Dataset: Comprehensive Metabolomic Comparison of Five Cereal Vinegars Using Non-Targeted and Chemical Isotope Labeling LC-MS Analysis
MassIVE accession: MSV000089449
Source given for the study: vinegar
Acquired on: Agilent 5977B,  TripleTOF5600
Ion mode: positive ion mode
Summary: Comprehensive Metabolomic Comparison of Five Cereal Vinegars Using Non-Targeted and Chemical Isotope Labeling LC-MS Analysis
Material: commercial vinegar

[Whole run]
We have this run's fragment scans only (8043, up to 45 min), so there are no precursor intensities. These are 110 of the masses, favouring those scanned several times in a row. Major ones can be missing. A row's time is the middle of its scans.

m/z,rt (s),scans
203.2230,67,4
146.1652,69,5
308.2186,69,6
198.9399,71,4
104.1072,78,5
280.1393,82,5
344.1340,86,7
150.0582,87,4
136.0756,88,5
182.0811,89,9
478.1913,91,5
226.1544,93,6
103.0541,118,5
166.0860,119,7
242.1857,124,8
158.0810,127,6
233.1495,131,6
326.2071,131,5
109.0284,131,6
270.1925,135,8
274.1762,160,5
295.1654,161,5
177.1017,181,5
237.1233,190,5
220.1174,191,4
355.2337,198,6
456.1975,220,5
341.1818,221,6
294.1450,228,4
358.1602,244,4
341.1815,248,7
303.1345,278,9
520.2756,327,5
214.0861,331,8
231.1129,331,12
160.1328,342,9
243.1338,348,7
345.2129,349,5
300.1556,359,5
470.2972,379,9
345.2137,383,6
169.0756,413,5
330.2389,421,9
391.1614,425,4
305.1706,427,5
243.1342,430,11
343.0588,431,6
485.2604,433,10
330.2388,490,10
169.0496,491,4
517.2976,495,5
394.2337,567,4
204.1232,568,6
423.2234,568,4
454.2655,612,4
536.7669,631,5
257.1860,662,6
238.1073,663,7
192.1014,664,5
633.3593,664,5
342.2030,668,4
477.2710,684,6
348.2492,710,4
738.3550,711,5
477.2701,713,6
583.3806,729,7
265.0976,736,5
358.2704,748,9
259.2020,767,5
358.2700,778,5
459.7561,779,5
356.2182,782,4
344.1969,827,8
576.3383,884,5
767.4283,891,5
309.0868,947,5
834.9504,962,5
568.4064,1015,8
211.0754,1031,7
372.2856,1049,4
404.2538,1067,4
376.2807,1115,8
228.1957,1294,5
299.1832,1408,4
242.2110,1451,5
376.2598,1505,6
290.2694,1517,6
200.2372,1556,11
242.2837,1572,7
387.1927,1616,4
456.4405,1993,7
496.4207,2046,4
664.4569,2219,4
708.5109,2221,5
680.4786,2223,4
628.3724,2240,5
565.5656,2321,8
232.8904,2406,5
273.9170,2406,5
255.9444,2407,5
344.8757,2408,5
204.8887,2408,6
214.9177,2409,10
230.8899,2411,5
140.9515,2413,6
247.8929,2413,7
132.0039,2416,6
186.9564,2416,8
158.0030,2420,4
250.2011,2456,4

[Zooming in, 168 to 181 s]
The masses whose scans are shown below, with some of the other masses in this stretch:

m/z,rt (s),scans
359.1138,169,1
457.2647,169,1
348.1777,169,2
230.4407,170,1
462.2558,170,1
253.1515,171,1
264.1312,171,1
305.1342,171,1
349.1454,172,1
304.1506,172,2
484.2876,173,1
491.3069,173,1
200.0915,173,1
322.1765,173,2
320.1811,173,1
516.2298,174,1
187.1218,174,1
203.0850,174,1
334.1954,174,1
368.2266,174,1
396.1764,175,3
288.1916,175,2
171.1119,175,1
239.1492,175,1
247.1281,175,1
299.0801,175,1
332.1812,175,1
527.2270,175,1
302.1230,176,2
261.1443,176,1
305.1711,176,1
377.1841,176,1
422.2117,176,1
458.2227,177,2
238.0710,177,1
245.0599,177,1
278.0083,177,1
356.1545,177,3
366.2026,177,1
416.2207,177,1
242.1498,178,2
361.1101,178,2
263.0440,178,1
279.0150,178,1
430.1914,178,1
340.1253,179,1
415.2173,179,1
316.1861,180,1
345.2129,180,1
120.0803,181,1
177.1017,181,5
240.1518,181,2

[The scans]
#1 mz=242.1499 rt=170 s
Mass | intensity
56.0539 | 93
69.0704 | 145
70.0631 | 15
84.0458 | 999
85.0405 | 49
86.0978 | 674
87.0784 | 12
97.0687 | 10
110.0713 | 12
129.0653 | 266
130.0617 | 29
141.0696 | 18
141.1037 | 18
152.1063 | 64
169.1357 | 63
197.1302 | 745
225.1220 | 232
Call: Tentative composition C11H20N3O3+. Another ion of the same compound would help confirm this.

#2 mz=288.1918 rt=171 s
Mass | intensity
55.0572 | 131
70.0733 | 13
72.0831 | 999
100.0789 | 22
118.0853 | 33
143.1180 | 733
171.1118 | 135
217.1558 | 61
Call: Ion formula C13H26N3O4+; adduct and structure open. This scan alone may not settle the call. Some main peaks are unassigned, so the spectrum may be mixed.

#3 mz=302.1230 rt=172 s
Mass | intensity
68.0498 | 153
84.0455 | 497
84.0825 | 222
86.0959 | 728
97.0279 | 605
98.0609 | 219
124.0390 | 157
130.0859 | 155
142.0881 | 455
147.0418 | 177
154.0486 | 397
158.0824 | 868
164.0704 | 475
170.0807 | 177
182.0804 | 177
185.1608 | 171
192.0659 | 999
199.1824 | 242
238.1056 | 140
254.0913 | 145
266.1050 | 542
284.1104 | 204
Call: Losses from the precursor: C5H8O4 to 170.0807. Small ions: 98.0609 C5H8NO+, 86.0959 C5H12N+, 68.0498 C4H6N+. Possible markers: 86.0959 (leucine or isoleucine immonium). No formula scored well. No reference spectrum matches.

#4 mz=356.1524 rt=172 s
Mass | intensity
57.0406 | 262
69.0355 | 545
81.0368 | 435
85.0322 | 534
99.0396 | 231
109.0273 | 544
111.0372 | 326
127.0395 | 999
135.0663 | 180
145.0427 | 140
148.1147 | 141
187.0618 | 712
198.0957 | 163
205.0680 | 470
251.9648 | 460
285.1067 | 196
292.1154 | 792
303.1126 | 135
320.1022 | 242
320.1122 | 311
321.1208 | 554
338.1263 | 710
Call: Small ions: 127.0395 C6H7O3+. No formula scored well. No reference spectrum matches.

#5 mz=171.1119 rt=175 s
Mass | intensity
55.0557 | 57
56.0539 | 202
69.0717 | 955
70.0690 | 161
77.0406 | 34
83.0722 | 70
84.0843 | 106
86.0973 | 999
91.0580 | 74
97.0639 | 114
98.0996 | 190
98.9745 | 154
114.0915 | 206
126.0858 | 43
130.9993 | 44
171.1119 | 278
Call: Tentative composition C8H15N2O2+. Possibly formed in the source. Some main peaks are unassigned, so the spectrum may be mixed.

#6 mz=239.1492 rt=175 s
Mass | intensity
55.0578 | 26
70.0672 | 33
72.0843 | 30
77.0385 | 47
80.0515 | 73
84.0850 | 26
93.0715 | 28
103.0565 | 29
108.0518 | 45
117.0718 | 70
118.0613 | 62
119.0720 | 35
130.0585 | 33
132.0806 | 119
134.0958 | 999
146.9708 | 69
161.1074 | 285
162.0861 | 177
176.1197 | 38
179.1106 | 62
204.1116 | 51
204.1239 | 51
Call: Small ions: 161.1074 C10H13N2+, 134.0958 C9H12N+, 132.0806 C9H10N+. No formula scored well. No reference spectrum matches.

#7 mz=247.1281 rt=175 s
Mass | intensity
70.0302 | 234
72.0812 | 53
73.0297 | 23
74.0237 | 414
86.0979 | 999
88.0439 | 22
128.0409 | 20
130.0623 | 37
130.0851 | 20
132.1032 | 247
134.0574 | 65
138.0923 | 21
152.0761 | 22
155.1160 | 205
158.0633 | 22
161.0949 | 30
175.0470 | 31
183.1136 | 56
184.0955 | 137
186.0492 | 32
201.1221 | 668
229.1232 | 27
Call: Ion formula C10H19N2O5+; adduct and structure open. This scan alone may not settle the call.

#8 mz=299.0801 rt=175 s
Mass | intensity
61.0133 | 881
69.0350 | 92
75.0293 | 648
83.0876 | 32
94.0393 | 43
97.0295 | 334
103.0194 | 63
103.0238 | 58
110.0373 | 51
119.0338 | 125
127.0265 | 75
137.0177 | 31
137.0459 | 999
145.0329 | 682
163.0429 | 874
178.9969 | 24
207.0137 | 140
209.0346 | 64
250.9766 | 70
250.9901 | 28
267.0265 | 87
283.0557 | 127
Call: [M+H]+ of 5'-Methylthioinosine (C11H14N4O4S); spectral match. CSCC1OC(n2cnc3c(=O)nc[nH]c32)C(O)C1O Isomers are not excluded. Class: Nucleosides, nucleotides, and analogues > 5-deoxyribonucleosides.
Assigned peaks: 94.0393 C4H4N3+; 97.0295 C5H5O2+; 119.0338 C4H7O4+ (loss of C7H8N4S); 137.0459 C5H5N4O+ (loss of C6H10O3S); 145.0329 C6H9O2S+ (loss of C5H6N4O2); 163.0429 C6H11O3S+ (loss of C5H4N4O)

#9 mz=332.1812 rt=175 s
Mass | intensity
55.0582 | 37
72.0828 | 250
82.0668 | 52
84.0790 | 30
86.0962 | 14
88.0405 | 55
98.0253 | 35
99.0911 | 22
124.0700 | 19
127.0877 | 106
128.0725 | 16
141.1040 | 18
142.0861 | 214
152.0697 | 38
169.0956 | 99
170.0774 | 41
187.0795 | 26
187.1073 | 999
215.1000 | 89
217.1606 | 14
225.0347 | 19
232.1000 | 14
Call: Tentative composition C14H26N3O6+. The call may need more than this one scan. (p = 0.67).
Assigned peaks: 127.0877 C6H11N2O+; 142.0861 C7H12NO2+ (loss of C7H14N2O4); 170.0774 C3H12N3O5+ (loss of C11H14O); 187.1073 C8H15N2O3+ (loss of C6H11NO3)

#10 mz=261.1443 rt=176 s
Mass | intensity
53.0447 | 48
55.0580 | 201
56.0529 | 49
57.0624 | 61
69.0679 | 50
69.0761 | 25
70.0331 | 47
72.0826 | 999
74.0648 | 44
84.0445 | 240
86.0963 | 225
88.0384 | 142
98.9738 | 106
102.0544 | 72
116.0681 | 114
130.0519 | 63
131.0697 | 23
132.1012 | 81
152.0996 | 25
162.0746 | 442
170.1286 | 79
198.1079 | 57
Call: Ion formula C11H21N2O5+; adduct and structure open. This scan alone may not settle the call. Some main peaks are unassigned, so the spectrum may be mixed.

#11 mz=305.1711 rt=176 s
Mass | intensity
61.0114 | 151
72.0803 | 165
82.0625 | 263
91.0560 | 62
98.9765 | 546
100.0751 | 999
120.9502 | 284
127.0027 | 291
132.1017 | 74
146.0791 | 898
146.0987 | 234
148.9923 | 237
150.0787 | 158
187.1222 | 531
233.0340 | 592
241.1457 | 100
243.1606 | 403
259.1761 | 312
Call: Small ions: 127.0027 C5H3O4+, 72.0803 C4H10N+. No formula scored well. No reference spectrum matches.

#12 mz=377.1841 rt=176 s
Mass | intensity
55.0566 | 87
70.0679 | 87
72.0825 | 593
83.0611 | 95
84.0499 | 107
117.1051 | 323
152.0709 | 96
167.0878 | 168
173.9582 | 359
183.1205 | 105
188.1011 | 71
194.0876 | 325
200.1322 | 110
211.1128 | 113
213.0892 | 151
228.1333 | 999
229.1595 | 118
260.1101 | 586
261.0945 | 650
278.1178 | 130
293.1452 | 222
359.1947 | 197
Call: Small ions: 152.0709 C8H10NO2+, 83.0611 C4H7N2+. No formula scored well. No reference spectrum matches.

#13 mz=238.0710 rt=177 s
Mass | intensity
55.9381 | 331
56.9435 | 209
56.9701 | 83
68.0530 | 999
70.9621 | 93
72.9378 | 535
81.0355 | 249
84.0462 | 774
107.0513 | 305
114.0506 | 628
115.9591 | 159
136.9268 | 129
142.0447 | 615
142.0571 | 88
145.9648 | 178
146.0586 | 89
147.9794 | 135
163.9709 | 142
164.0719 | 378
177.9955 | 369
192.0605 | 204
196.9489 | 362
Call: Ion formula C11H12NO5+; adduct and structure open. This scan alone may not settle the call. Some main peaks are unassigned, so the spectrum may be mixed.

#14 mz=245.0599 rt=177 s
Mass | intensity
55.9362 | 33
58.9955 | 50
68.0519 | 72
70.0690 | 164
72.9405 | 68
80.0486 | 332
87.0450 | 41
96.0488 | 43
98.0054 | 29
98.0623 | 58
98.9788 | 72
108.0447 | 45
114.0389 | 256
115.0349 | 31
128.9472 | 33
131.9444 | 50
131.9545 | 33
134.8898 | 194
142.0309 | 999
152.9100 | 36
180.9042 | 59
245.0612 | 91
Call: Tentative composition C9H13N2O4S+. This scan alone may not settle the call.

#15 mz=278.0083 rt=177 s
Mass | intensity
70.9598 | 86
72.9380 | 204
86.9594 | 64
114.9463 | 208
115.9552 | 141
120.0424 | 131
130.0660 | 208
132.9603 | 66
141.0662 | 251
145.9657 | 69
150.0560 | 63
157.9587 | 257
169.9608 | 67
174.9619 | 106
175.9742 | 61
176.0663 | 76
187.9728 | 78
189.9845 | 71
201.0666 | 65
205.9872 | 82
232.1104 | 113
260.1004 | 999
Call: Losses from the precursor: C6H10O5 to 115.9552. No formula scored well. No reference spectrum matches.

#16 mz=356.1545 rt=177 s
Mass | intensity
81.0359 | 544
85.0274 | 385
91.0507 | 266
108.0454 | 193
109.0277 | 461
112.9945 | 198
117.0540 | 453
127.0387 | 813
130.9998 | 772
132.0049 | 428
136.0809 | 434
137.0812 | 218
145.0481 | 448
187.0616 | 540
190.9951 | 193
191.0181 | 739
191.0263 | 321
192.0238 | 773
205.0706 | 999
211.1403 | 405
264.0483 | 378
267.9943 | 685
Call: Tentative composition C13H26NO10+.

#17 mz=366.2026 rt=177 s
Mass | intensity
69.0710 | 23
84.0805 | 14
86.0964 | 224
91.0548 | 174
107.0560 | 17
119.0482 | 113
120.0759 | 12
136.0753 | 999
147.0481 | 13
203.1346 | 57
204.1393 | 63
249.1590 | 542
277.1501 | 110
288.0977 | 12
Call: [M+H]+ of C18H27N3O5; a weak lead is Tyr-Leu-Ala, CC(C)CC(NC(=O)C(N)Cc1ccc(O)cc1)C(=O)NC(C)C(=O)O or something close to it. (p = 0.52).
Chance of each structure for C18H27N3O5 [M+H]+: Tyr-Leu-Ala, CC(C)CC(NC(=O)C(N)Cc1ccc(O)cc1)C(=O)NC(C)C(=O)O (0.08); Tyr-Ile-Ala, CCC(C)C(NC(=O)C(N)Cc1ccc(O)cc1)C(=O)NC(C)C(=O)O (0.03); none of these (0.89)
Assigned peaks: 86.0964 C5H12N+; 91.0548 C7H7+; 119.0482 C6H5N3+•; 136.0753 C8H10NO+; 204.1393 C13H18NO+ (loss of C5H10N2O4); 249.1590 C14H21N2O2+ (loss of C4H7NO3)

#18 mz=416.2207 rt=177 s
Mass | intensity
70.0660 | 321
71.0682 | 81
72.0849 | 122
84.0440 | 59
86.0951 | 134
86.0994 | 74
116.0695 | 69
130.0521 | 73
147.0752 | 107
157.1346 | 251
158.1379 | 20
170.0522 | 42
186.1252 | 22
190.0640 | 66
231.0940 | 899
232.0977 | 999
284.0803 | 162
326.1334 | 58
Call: Tentative composition C18H31N4O7+. What was isolated is the M+1 isotope of that ion.

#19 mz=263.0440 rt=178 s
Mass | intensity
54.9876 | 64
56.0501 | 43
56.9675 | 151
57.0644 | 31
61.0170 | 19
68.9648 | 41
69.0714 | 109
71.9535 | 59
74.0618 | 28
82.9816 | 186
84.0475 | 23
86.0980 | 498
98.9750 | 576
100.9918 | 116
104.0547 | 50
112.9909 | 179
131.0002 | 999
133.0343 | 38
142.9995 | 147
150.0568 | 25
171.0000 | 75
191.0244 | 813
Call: Losses from the precursor: C6H10O5 to 100.9918, C6H12O6 to 82.9816. No formula scored well. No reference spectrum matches.

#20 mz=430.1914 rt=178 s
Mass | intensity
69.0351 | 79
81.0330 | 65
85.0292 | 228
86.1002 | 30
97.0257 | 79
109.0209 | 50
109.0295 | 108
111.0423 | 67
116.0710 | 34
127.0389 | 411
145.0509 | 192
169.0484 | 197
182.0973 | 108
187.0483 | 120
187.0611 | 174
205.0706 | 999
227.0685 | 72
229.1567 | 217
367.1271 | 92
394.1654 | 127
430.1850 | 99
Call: Ion C16H32NO12+, likely [M+NH4]+ of C16H28O12; structure open. (p = 0.91). Class: Organooxygen compounds.
Assigned peaks: 81.0330 C5H5O+; 85.0292 C4H5O2+; 109.0295 C6H5O2+; 127.0389 C6H7O3+; 182.0973 C13H12N+; 187.0483 C7H9NO5+•; 187.0611 C8H11O5+; 205.0706 C8H13O6+

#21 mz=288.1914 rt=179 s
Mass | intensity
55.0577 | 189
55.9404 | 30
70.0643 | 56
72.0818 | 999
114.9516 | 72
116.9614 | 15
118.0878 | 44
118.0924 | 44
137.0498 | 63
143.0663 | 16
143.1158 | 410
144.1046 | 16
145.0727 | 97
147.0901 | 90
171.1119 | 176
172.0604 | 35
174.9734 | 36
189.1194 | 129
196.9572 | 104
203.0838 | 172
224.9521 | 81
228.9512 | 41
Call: Tentative composition C13H26N3O4+. Another ion of the same compound would help confirm this.

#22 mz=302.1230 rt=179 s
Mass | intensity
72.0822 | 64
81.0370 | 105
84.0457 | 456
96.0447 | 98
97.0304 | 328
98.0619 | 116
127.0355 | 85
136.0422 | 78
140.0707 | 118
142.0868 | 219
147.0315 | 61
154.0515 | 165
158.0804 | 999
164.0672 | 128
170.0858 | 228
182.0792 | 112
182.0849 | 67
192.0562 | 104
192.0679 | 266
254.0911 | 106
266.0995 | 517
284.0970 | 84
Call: Losses from the precursor: C6H10O5 to 140.0707. Small ions: 142.0868 C7H12NO2+, 96.0447 C5H6NO+. No formula scored well. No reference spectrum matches.

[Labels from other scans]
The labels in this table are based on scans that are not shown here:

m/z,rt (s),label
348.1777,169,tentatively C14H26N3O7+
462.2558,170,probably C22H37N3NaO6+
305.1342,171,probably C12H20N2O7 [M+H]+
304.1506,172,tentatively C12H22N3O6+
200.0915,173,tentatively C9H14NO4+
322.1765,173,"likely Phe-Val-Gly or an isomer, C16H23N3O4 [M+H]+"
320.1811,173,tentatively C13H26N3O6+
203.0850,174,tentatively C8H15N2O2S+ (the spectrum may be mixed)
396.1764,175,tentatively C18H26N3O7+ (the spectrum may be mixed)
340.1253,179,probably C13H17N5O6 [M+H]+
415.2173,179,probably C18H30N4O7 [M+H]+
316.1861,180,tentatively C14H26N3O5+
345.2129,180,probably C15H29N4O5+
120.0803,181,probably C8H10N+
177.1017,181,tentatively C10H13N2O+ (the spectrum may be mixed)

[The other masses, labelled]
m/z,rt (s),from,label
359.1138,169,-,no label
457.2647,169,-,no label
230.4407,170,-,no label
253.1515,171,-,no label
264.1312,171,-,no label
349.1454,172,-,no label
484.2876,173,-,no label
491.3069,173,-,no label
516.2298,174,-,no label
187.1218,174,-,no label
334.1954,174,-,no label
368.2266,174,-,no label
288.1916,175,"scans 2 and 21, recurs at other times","probably C13H26N3O4+ (the spectrum may be mixed) (perhaps background, or a peak's tail)"
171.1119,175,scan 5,tentatively C8H15N2O2+ (the spectrum may be mixed)
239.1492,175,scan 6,no label
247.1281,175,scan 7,probably C10H19N2O5+
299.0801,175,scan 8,"putatively 5'-Methylthioinosine, C11H14N4O4S [M+H]+"
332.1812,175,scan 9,tentatively C14H26N3O6+
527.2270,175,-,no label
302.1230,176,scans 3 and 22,no label
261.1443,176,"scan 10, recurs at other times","probably C11H21N2O5+ (the spectrum may be mixed) (perhaps background, or a peak's tail)"
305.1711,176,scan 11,no label
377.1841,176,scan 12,no label
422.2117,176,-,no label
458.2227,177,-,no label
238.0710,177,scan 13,probably C11H12NO5+ (the spectrum may be mixed)
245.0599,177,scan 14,tentatively C9H13N2O4S+
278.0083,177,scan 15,no label
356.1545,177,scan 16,tentatively C13H26NO10+
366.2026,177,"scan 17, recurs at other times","tentatively Tyr-Leu-Ala or an isomer, C18H27N3O5 [M+H]+ (perhaps background, or a peak's tail)"
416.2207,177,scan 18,perhaps an isotope peak of C18H31N4O7+
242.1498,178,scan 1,tentatively C11H20N3O3+
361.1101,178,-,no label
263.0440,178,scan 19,no label
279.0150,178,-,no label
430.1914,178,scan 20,probably C16H28O12 [M+NH4]+
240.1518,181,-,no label